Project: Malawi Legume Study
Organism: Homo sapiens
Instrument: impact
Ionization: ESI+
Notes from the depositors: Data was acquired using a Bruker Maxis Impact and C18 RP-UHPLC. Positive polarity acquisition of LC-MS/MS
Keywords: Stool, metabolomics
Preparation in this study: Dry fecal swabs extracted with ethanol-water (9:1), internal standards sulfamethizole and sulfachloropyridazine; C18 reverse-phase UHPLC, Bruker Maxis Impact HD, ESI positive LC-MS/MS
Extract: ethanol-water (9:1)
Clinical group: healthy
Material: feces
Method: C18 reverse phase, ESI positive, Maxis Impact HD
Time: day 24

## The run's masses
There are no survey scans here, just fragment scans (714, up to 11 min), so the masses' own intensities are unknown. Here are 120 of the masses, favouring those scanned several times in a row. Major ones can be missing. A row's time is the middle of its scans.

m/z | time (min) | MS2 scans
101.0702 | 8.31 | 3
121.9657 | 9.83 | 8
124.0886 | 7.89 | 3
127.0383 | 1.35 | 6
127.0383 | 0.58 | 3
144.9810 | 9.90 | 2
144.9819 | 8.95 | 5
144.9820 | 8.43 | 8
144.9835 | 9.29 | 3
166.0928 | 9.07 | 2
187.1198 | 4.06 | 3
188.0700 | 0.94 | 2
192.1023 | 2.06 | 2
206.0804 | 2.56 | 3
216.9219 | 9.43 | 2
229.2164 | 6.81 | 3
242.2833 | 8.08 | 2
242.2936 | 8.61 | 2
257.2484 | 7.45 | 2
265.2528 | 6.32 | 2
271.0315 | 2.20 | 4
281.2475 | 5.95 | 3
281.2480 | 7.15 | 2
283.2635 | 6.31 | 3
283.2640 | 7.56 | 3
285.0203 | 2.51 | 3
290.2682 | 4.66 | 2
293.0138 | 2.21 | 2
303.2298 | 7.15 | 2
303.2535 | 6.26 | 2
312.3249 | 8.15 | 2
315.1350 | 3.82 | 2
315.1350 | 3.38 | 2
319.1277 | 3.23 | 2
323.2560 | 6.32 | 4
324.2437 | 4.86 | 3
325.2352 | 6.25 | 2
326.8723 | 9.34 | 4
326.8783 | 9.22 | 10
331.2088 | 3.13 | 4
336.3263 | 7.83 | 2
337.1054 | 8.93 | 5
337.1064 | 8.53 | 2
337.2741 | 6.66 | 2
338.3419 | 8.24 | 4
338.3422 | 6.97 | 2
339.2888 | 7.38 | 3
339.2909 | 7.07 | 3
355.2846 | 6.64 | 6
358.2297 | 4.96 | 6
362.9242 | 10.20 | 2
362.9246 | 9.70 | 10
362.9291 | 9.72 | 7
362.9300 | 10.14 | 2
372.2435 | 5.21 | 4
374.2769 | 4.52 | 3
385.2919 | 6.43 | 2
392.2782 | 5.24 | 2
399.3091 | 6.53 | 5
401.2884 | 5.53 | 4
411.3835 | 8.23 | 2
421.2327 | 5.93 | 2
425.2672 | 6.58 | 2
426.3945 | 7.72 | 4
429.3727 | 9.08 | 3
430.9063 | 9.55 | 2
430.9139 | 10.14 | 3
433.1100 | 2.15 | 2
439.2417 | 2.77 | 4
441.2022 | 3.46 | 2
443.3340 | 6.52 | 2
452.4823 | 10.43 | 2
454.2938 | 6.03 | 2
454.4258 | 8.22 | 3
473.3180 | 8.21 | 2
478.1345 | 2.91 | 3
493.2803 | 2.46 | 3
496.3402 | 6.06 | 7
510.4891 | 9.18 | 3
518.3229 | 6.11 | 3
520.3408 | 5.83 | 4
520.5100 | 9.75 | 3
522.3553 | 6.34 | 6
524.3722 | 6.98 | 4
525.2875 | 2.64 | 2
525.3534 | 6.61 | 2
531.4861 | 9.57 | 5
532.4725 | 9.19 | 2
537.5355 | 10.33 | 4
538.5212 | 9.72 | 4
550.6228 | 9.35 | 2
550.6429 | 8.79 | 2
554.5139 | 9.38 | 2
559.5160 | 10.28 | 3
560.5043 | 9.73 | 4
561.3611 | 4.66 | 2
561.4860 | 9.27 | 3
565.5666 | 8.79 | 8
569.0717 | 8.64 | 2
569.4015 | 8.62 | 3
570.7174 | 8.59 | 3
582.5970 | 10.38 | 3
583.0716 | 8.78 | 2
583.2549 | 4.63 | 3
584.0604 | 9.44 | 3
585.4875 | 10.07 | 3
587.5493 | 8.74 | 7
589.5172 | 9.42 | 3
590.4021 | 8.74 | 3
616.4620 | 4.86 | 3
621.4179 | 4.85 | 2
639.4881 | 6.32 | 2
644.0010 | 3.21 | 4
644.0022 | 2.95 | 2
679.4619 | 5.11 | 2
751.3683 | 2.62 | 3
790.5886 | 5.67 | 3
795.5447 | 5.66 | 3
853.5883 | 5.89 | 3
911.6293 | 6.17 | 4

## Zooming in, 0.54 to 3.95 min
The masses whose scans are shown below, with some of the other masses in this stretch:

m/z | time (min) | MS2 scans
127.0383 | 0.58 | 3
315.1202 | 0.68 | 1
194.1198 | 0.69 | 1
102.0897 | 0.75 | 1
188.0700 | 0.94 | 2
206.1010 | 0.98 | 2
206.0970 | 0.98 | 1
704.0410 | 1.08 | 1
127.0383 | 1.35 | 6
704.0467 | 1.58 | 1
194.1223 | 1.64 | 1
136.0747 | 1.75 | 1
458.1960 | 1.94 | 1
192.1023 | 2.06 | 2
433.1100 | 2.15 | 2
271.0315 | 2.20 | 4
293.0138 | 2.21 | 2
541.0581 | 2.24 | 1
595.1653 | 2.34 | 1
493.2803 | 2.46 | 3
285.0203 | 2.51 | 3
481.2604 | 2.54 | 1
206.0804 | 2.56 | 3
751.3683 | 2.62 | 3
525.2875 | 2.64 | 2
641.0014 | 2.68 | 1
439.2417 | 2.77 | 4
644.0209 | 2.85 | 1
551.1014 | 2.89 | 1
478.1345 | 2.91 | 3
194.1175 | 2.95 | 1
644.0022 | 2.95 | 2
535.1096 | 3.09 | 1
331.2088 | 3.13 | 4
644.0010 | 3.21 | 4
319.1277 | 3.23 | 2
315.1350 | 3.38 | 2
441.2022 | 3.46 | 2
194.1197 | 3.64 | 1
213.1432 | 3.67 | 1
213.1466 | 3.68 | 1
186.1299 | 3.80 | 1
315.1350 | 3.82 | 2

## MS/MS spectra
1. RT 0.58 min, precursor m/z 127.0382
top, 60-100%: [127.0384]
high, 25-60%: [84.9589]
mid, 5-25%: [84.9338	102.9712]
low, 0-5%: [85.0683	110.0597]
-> Tentative composition C6H7O3+. A better scan would help confirm this.

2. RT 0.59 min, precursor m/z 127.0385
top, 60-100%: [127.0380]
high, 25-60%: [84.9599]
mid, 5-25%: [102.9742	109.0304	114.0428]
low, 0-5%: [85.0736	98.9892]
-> Tentative composition C6H7O3+. A better scan would help confirm this.

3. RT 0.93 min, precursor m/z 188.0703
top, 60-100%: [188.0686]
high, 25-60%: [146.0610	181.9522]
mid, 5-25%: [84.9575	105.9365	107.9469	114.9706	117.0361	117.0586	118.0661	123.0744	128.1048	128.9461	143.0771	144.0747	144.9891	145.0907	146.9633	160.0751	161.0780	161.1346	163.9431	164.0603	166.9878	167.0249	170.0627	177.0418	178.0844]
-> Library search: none. No confident formula. Losses from the precursor: CO to 160.0751. Fragments with one fitting formula: 118.0661 C8H8N+.

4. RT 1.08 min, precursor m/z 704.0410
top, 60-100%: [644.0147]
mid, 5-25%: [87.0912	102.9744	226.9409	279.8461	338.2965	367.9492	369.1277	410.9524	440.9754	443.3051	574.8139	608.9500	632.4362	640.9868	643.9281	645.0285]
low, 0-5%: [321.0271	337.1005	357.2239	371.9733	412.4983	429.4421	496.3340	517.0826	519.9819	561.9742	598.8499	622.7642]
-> Best formula C19H21ClF3N3O20 as [M+H]+; not identified further.
Peaks: 87.0912: C4H11N2+; 102.9744: C4HClF+; 226.9409: C2H2ClF2O8+; 561.9742: C15H13ClNO20+; 608.9500: C16H9ClF3N2O18+; 644.0147: C18H18ClF3NO19+

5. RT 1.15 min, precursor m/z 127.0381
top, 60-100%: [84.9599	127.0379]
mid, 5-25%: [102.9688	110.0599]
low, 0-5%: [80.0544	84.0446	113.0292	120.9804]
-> Reads as inorganic or metal-containing ion.

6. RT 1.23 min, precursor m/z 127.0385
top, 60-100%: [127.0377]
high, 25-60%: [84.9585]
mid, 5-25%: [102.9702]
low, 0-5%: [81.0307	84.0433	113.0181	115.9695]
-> Reads as inorganic or metal-containing ion.

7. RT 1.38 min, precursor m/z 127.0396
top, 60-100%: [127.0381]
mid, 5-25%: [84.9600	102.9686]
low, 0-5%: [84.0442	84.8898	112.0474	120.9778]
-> Tentative composition C6H7O3+. A better scan would help confirm this.

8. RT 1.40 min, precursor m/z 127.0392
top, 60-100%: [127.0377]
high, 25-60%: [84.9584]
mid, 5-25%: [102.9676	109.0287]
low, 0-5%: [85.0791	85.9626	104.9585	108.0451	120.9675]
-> Reads as inorganic or metal-containing ion.

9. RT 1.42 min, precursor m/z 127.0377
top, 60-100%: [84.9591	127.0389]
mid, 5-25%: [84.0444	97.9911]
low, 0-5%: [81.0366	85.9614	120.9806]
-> Reads as inorganic or metal-containing ion. A better scan would help confirm this.

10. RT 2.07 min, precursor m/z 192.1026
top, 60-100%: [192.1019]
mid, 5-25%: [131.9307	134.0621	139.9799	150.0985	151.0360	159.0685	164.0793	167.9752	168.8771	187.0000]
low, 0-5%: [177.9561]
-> Composition C11H14NO2+; not identified further. A better scan would help confirm this.

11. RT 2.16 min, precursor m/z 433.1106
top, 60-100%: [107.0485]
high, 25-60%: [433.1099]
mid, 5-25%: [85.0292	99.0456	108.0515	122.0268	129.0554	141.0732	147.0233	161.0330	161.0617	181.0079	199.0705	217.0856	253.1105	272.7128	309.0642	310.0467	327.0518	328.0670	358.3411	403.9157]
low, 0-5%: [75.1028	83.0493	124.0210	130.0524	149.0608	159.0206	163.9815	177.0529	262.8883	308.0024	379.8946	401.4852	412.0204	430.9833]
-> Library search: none. No confident formula. Fragments with one fitting formula: 129.0554 C6H9O3+, 85.0292 C4H5O2+.

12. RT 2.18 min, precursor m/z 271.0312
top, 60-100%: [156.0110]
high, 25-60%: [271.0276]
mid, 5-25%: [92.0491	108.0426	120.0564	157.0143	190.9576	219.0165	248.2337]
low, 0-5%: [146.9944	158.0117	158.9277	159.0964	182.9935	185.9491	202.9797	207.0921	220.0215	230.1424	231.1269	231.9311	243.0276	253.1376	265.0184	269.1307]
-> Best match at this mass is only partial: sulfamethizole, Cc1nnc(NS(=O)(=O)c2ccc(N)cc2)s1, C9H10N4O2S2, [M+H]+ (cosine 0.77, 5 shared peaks). No confident formula. Fragments with one fitting formula: 92.0491 C6H6N+.

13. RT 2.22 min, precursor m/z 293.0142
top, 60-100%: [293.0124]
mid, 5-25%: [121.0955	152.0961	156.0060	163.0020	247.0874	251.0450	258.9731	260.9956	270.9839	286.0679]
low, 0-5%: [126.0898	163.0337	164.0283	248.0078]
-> Tentative composition C9H10N4NaO2S2+. A better scan would help confirm this.

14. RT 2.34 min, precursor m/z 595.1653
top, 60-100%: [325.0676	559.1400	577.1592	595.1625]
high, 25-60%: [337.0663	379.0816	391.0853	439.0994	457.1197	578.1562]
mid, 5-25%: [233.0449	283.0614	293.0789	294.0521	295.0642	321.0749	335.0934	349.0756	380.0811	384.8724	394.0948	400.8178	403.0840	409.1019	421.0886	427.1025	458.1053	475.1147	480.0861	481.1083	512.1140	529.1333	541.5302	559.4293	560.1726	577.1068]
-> Composition C27H31O15+; not identified further. Likely class: Flavonoids.
Peaks: 233.0449: C12H9O5+; 283.0614: C16H11O5+; 293.0789: C18H13O4+; 295.0642: C10H15O10+; 321.0749: C19H13O5+; 335.0934: C20H15O5+; 349.0756: C13H17O11+; 391.0853: C15H19O12+; 427.1025: C22H19O9+; 457.1197: C16H25O15+; 529.1333: C26H25O12+; 577.1592: C27H29O14+; 595.1625: precursor

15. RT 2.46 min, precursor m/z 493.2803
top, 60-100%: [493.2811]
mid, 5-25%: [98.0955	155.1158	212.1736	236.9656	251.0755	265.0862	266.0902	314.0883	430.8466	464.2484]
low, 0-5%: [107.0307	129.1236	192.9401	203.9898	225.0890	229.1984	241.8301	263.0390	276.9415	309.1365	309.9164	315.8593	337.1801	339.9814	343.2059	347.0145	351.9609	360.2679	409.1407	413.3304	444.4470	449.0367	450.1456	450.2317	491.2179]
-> Composition C28H37N4O4+; not identified further. A better scan would help confirm this.

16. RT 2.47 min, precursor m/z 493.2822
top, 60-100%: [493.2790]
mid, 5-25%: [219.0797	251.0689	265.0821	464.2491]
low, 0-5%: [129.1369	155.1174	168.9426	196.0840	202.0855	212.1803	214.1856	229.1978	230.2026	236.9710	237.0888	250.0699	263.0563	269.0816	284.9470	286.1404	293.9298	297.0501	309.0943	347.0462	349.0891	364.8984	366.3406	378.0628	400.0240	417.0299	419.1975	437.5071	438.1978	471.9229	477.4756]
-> Composition C28H37N4O4+; not identified further. A better scan would help confirm this.

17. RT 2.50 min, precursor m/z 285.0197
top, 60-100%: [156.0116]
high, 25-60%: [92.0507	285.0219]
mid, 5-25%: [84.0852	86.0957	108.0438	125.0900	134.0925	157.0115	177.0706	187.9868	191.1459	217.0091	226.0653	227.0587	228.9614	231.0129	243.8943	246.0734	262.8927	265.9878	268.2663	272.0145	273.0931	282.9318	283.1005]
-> Tentatively Sulfachloropyridazine, Nc1ccc(S(=O)(=O)Nc2ccc(Cl)nn2)cc1 (C10H9ClN4O2S, [M+H]+). Likely class: Benzene and substituted derivatives.
Structure candidates for C10H9ClN4O2S [M+H]+, most likely first: Sulfachloropyridazine, Nc1ccc(S(=O)(=O)Nc2ccc(Cl)nn2)cc1 (56%); Sulfaclozine, Nc1ccc(S(=O)(=O)Nc2cncc(Cl)n2)cc1 (25%); other (19%)
Peaks: 92.0507: C6H6N+; 108.0438: C6H6NO+; 156.0116: C6H6NO2S+; 285.0219: precursor

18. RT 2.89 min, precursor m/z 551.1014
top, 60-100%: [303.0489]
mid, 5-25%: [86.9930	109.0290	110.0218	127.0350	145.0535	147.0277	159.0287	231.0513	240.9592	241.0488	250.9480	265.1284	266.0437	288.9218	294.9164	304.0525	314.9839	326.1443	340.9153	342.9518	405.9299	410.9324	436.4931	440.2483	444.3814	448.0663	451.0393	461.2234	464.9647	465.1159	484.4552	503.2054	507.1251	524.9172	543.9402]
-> Composition C24H23O15+; not identified further. Likely class: Flavonoids.
Peaks: 109.0290: C6H5O2+; 147.0277: C5H7O5+; 159.0287: C6H7O5+; 231.0513: C9H11O7+; 241.0488: C14H9O4+; 303.0489: C15H11O7+

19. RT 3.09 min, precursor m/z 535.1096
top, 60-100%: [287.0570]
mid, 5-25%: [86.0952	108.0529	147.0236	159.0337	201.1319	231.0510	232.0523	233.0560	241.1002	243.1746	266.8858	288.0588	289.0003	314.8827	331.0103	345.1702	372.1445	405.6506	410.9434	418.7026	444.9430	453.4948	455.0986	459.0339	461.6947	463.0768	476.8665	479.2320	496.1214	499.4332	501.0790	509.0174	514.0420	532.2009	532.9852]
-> Composition C24H23O14+; not identified further.
Peaks: 231.0510: C9H11O7+; 241.1002: C19H13+; 287.0570: C15H11O6+; 455.0986: C23H19O10+

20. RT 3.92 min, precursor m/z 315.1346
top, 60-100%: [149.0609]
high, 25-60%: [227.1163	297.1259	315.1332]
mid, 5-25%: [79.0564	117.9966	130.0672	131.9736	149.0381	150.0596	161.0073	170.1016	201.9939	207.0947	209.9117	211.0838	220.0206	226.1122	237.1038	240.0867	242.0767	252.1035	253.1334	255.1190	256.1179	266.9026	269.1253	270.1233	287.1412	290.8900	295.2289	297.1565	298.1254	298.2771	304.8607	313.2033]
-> Ion C17H19N2O4+, likely [M+H]+ of C17H18N2O4; structure open.
Peaks: 149.0609: C9H9O2+; 227.1163: C14H15N2O+; 237.1038: C15H13N2O+; 252.1035: C16H14NO2+; 253.1334: C16H17N2O+; 287.1412: C16H19N2O3+; 297.1259: C17H17N2O3+; 315.1332: precursor

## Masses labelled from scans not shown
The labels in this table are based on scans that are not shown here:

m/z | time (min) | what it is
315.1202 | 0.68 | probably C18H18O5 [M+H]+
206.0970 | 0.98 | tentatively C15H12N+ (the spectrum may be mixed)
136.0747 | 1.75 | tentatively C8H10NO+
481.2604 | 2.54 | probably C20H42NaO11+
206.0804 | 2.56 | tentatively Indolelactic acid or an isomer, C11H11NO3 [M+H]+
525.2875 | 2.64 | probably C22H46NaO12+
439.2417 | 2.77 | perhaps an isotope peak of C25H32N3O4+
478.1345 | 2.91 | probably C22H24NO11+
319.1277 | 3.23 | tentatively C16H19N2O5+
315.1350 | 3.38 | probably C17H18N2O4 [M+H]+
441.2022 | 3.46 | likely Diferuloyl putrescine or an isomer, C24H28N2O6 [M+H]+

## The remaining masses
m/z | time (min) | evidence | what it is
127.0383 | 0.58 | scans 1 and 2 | tentatively C6H7O3+
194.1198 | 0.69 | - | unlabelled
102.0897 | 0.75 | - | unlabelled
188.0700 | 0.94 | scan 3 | unlabelled
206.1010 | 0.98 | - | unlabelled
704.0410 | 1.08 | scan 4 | probably C19H21ClF3N3O20 [M+H]+
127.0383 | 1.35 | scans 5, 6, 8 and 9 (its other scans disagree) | probably an inorganic or metal-containing ion
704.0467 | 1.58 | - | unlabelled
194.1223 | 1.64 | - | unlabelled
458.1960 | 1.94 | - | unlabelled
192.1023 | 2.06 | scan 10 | probably C11H14NO2+
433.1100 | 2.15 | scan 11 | unlabelled
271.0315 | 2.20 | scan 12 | unlabelled
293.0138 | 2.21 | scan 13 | tentatively C9H10N4NaO2S2+
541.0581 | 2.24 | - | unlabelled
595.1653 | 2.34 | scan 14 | C27H31O15+
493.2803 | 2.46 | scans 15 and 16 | probably C28H37N4O4+
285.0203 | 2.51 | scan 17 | tentatively Sulfachloropyridazine, C10H9ClN4O2S [M+H]+, often an added standard
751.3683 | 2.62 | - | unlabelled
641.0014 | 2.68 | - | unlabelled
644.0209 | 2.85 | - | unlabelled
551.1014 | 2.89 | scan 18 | C24H23O15+
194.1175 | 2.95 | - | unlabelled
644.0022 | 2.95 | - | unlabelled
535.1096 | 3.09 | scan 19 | C24H23O14+
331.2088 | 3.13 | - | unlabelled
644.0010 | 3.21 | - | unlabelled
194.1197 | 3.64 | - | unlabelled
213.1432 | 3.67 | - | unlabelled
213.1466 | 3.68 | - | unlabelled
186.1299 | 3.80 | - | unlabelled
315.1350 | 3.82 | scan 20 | probably C17H18N2O4 [M+H]+